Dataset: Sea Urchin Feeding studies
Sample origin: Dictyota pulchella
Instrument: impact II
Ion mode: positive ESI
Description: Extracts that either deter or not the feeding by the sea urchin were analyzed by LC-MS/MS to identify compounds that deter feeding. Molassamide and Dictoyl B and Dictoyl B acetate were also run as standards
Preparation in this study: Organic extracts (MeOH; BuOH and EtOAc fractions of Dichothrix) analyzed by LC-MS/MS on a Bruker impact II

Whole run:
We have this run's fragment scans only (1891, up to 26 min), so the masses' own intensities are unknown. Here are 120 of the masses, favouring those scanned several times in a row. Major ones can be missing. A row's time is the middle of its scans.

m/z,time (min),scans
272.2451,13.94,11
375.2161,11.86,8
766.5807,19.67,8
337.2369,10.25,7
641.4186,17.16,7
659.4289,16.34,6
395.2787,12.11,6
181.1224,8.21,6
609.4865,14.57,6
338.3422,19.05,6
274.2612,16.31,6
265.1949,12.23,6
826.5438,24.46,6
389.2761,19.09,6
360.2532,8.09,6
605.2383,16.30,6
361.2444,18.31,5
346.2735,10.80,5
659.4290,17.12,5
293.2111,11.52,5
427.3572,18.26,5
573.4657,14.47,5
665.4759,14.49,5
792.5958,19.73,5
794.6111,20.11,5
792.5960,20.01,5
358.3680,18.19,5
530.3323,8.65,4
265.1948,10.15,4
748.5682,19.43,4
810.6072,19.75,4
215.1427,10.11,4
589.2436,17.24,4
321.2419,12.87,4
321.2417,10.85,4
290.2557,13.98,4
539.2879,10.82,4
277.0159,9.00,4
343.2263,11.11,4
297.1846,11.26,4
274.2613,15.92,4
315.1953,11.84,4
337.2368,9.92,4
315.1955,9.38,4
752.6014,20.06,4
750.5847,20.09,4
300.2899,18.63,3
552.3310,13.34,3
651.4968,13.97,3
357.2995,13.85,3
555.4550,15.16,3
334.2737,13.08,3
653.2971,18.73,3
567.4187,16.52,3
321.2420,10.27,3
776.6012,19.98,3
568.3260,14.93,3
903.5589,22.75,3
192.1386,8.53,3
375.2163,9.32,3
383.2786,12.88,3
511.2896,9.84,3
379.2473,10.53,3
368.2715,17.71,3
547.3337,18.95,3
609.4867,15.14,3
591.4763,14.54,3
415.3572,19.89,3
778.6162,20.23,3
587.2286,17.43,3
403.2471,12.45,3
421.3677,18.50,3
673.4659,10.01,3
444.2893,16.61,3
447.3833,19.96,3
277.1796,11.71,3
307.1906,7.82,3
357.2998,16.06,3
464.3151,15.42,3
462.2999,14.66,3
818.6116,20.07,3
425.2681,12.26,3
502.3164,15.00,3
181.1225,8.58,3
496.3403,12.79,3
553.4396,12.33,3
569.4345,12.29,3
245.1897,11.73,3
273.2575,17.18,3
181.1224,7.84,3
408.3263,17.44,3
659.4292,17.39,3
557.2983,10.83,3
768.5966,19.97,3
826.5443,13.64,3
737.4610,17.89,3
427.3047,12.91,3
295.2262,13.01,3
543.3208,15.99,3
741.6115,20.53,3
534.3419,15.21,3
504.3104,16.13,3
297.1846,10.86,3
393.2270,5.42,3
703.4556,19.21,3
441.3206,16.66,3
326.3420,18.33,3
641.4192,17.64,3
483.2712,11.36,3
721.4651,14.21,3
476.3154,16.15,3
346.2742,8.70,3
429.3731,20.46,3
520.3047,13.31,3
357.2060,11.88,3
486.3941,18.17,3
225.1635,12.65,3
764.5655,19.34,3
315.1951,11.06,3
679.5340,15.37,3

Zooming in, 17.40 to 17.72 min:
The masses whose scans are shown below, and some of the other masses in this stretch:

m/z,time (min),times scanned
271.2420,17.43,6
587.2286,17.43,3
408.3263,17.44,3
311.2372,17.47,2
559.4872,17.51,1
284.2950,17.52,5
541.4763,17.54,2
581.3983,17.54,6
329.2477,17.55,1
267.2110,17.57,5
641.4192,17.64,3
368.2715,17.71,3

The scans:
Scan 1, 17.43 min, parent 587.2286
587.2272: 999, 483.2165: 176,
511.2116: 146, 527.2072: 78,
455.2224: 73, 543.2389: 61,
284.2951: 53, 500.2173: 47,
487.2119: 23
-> Mass differences fit CO2 to 543.2389, C2H4O2 to 527.2072.

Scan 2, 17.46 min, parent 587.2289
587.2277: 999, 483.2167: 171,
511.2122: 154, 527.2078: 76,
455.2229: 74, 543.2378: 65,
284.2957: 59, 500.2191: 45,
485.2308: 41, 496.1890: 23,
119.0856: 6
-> Mass differences fit CO2 to 543.2378, C2H4O2 to 527.2078.

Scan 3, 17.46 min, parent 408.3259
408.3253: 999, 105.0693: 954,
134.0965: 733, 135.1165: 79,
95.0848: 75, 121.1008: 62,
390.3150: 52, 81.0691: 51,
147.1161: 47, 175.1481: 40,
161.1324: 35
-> C28H42NO+; most likely C28H41NO as [M+H]+. No structure assigned.
Fragment ions: m/z 81.0691 C6H9+; m/z 95.0848 C7H11+; m/z 105.0693 C8H9+; m/z 134.0965 C9H12N+; m/z 175.1481 C13H19+; m/z 390.3150 C28H40N+; m/z 408.3253 precursor

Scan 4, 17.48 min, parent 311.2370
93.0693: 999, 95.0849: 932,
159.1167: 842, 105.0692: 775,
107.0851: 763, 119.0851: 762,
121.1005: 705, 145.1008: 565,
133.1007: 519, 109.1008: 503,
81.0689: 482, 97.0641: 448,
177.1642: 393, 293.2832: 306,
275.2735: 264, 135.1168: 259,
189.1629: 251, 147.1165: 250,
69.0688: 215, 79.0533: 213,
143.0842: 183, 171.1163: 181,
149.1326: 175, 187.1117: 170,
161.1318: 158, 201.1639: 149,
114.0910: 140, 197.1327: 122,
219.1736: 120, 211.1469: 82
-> The ion is C22H31O+.
Fragment ions: m/z 69.0688 C5H9+; m/z 79.0533 C6H7+; m/z 81.0689 C6H9+; m/z 93.0693 C7H9+; m/z 95.0849 C7H11+; m/z 97.0641 C6H9O+; m/z 105.0692 C8H9+; m/z 107.0851 C8H11+; m/z 109.1008 C8H13+; m/z 119.0851 C9H11+; m/z 143.0842 C11H11+; m/z 149.1326 C11H17+; m/z 161.1318 C12H17+; m/z 177.1642 C13H21+; m/z 187.1117 C13H15O+; m/z 189.1629 C14H21+; m/z 201.1639 C15H21+; m/z 219.1736 C15H23O+
Chance of each structure: Desogestrel, C#CC1(O)CCC2C3CCC4=CCCCC4C3C(=C)CC21CC as [M+H]+ 0.07; CC(C=CC=C(C)C1=CC2=C(C)CCCC2(C)CCC1)=CC=O as [M+H]+ 0.07; CC(C=CC=C(C)C1=CC2=C(CCC1)CCCC2(C)C)=CC=O as [M+H]+ 0.06; CC12Cc3cocc3CC1CCC1C2CCC2(C)C1CCC2(C)O as [M+H-H2O]+ 0.04; something else 0.76

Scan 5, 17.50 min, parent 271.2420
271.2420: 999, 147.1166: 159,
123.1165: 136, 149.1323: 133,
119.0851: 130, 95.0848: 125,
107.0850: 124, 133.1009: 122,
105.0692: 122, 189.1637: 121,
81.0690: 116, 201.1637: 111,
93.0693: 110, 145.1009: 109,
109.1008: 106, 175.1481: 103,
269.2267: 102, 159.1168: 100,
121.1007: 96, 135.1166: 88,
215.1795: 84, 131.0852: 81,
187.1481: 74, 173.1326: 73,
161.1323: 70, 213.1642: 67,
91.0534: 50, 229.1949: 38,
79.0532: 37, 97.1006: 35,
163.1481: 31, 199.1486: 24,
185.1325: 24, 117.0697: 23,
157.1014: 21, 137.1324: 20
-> The ion is C20H31+.
Fragment ions: m/z 79.0532 C6H7+; m/z 81.0690 C6H9+; m/z 91.0534 C7H7+; m/z 93.0693 C7H9+; m/z 95.0848 C7H11+; m/z 97.1006 C7H13+; m/z 105.0692 C8H9+; m/z 107.0850 C8H11+; m/z 109.1008 C8H13+; m/z 117.0697 C9H9+; m/z 119.0851 C9H11+; m/z 123.1165 C9H15+; m/z 137.1324 C10H17+; m/z 149.1323 C11H17+; m/z 161.1323 C12H17+; m/z 163.1481 C12H19+; m/z 175.1481 C13H19+; m/z 187.1481 C14H19+; m/z 189.1637 C14H21+; m/z 201.1637 C15H21+; m/z 215.1795 C16H23+; m/z 229.1949 C17H25+; m/z 271.2420 precursor

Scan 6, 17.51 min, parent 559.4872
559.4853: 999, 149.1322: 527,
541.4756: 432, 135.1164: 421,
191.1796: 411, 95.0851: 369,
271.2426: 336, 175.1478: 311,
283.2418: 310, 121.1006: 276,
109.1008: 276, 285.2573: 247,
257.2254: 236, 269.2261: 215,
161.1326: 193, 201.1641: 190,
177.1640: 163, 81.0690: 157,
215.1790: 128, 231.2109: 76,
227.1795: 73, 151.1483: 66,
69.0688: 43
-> Tentative composition C40H63O+.
Fragment ions: m/z 69.0688 C5H9+; m/z 81.0690 C6H9+; m/z 95.0851 C7H11+; m/z 109.1008 C8H13+; m/z 149.1322 C11H17+; m/z 151.1483 C11H19+; m/z 161.1326 C12H17+; m/z 175.1478 C13H19+; m/z 177.1640 C13H21+; m/z 191.1796 C14H23+; m/z 201.1641 C15H21+; m/z 215.1790 C16H23+; m/z 227.1795 C17H23+; m/z 231.2109 C17H27+; m/z 257.2254 C19H29+; m/z 269.2261 C20H29+; m/z 283.2418 C21H31+; m/z 285.2573 C21H33+; m/z 541.4756 C40H61+; m/z 559.4853 precursor

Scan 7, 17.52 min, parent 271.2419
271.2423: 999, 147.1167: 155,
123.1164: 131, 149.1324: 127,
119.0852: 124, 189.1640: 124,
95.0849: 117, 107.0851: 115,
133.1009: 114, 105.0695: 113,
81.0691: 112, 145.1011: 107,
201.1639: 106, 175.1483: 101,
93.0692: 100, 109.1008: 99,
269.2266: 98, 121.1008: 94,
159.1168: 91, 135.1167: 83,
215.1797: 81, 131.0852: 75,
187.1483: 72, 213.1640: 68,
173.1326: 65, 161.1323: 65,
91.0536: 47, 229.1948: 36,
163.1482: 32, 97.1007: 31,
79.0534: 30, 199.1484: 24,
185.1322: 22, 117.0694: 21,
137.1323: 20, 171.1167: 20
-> The ion is C20H31+.
Fragment ions: m/z 79.0534 C6H7+; m/z 81.0691 C6H9+; m/z 91.0536 C7H7+; m/z 93.0692 C7H9+; m/z 95.0849 C7H11+; m/z 97.1007 C7H13+; m/z 105.0695 C8H9+; m/z 107.0851 C8H11+; m/z 109.1008 C8H13+; m/z 117.0694 C9H9+; m/z 119.0852 C9H11+; m/z 123.1164 C9H15+; m/z 137.1323 C10H17+; m/z 149.1324 C11H17+; m/z 161.1323 C12H17+; m/z 163.1482 C12H19+; m/z 175.1483 C13H19+; m/z 187.1483 C14H19+; m/z 189.1640 C14H21+; m/z 199.1484 C15H19+; m/z 201.1639 C15H21+; m/z 213.1640 C16H21+; m/z 215.1797 C16H23+; m/z 229.1948 C17H25+; m/z 271.2423 precursor

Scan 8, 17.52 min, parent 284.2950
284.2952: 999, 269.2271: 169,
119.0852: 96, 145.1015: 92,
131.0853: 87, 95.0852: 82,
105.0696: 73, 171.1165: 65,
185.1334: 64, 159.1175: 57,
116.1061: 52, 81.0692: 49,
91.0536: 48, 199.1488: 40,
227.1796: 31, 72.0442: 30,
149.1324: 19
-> Tentative composition C18H38NO+. This spectrum alone may not be enough to confirm it.

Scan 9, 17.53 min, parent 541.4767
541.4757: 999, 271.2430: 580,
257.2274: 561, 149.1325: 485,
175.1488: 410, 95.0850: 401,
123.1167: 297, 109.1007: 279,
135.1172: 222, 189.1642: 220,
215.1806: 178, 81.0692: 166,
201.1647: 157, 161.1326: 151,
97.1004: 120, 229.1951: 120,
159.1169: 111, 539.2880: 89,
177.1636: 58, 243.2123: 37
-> Tentative composition C40H61+. This ion alone may not settle the call.
Fragment ions: m/z 81.0692 C6H9+; m/z 95.0850 C7H11+; m/z 97.1004 C7H13+; m/z 109.1007 C8H13+; m/z 123.1167 C9H15+; m/z 149.1325 C11H17+; m/z 161.1326 C12H17+; m/z 177.1636 C13H21+; m/z 189.1642 C14H21+; m/z 229.1951 C17H25+; m/z 541.4757 precursor

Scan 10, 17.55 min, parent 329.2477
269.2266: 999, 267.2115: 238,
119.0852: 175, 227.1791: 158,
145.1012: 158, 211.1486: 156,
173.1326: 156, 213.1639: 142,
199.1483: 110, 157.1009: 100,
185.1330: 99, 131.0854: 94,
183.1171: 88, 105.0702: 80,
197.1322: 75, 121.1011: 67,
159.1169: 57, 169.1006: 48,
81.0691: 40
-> The ion is C22H33O2+.
Fragment ions: m/z 105.0702 C8H9+; m/z 119.0852 C9H11+; m/z 199.1483 C15H19+; m/z 213.1639 C16H21+; m/z 227.1791 C17H23+; m/z 269.2266 C20H29+

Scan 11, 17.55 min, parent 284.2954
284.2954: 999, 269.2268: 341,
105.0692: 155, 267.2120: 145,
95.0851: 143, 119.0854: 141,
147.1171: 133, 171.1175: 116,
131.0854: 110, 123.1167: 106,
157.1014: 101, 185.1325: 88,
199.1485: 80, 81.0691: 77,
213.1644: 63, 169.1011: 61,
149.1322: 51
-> By mass alone: 81.0691 C6H9+.

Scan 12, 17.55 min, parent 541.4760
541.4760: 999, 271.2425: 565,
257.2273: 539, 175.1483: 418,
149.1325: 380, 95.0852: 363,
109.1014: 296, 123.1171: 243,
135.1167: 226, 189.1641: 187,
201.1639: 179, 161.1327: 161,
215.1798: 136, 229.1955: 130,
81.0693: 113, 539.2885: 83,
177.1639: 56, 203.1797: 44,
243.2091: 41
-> Tentative composition C40H61+. This ion alone may not settle the call.
Fragment ions: m/z 81.0693 C6H9+; m/z 95.0852 C7H11+; m/z 109.1014 C8H13+; m/z 123.1171 C9H15+; m/z 149.1325 C11H17+; m/z 161.1327 C12H17+; m/z 175.1483 C13H19+; m/z 177.1639 C13H21+; m/z 189.1641 C14H21+; m/z 201.1639 C15H21+; m/z 203.1797 C15H23+; m/z 215.1798 C16H23+; m/z 243.2091 C18H27+; m/z 541.4760 precursor

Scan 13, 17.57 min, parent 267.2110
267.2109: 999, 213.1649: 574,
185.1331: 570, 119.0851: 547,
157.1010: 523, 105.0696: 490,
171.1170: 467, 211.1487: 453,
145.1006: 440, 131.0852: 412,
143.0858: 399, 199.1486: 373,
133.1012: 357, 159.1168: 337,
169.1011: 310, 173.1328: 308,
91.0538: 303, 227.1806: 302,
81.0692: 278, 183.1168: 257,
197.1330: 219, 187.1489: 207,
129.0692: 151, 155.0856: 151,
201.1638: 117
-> The ion is C20H27+.
Fragment ions: m/z 81.0692 C6H9+; m/z 91.0538 C7H7+; m/z 105.0696 C8H9+; m/z 119.0851 C9H11+; m/z 129.0692 C10H9+; m/z 143.0858 C11H11+; m/z 155.0856 C12H11+; m/z 201.1638 C15H21+; m/z 267.2109 precursor

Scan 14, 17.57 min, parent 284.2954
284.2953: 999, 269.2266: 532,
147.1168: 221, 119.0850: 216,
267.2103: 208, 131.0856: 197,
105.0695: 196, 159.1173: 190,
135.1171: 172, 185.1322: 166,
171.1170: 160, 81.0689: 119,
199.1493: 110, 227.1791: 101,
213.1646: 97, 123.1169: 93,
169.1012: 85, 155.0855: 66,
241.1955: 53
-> Not annotated.

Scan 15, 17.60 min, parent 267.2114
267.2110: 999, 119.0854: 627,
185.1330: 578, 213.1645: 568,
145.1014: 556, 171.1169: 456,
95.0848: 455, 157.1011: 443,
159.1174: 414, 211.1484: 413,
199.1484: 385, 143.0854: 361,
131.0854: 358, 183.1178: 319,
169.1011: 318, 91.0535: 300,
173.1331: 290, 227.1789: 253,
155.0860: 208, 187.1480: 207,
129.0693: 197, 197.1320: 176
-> The ion is C20H27+.
Fragment ions: m/z 91.0535 C7H7+; m/z 95.0848 C7H11+; m/z 119.0854 C9H11+; m/z 129.0693 C10H9+; m/z 143.0854 C11H11+; m/z 155.0860 C12H11+; m/z 187.1480 C14H19+; m/z 199.1484 C15H19+; m/z 227.1789 C17H23+; m/z 267.2110 precursor

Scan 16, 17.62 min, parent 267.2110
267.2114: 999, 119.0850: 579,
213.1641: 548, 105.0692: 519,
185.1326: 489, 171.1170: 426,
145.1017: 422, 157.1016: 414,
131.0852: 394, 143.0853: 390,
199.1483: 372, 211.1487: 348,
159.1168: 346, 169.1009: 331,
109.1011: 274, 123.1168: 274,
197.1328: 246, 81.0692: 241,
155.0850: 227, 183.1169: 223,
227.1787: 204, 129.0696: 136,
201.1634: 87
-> The ion is C20H27+.
Fragment ions: m/z 81.0692 C6H9+; m/z 105.0692 C8H9+; m/z 109.1011 C8H13+; m/z 119.0850 C9H11+; m/z 123.1168 C9H15+; m/z 129.0696 C10H9+; m/z 143.0853 C11H11+; m/z 155.0850 C12H11+; m/z 199.1483 C15H19+; m/z 201.1634 C15H21+; m/z 213.1641 C16H21+; m/z 227.1787 C17H23+; m/z 267.2114 precursor

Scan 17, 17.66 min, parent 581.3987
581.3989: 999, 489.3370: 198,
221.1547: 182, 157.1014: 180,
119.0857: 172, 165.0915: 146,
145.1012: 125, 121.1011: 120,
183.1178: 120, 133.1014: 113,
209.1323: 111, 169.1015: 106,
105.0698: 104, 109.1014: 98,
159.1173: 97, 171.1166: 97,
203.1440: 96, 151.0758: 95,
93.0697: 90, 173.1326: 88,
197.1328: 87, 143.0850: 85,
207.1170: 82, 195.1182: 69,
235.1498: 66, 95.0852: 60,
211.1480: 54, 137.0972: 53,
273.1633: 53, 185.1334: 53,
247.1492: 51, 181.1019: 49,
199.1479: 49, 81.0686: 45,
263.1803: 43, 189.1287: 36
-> C40H53O3+; most likely C40H52O3 as [M+H]+. No structure assigned.
Fragment ions: m/z 93.0697 C7H9+; m/z 95.0852 C7H11+; m/z 105.0698 C8H9+; m/z 109.1014 C8H13+; m/z 119.0857 C9H11+; m/z 143.0850 C11H11+; m/z 151.0758 C9H11O2+; m/z 165.0915 C10H13O2+; m/z 199.1479 C15H19+; m/z 207.1170 C16H15+; m/z 209.1323 C16H17+; m/z 273.1633 C21H21+; m/z 489.3370 C33H45O3+; m/z 581.3989 precursor

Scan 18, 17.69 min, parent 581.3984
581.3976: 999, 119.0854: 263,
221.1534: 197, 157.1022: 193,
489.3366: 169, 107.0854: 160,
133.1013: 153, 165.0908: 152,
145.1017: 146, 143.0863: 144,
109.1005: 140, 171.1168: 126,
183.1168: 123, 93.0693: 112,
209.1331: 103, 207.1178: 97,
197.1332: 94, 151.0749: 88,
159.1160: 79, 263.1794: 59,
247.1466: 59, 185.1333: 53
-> C40H53O3+; most likely C40H52O3 as [M+H]+. No structure assigned.
Fragment ions: m/z 93.0693 C7H9+; m/z 107.0854 C8H11+; m/z 109.1005 C8H13+; m/z 119.0854 C9H11+; m/z 151.0749 C9H11O2+; m/z 165.0908 C10H13O2+; m/z 221.1534 C14H21O2+; m/z 247.1466 C19H19+; m/z 263.1794 C20H23+; m/z 489.3366 C33H45O3+; m/z 581.3976 precursor

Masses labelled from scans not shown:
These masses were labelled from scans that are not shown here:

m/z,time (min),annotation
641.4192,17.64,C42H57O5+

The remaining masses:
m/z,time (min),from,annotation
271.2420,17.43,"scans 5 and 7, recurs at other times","C20H31+ (perhaps background, or a peak's tail)"
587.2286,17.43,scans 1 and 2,unknown
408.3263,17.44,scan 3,probably C28H41NO [M+H]+
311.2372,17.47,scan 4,C22H31O+
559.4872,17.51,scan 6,tentatively C40H63O+
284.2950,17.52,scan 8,tentatively C18H38NO+
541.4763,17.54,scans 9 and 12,tentatively C40H61+
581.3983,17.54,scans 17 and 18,probably C40H52O3 [M+H]+
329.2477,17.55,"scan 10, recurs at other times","C22H33O2+ (perhaps background, or a peak's tail)"
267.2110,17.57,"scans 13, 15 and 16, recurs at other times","C20H27+ (perhaps background, or a peak's tail)"
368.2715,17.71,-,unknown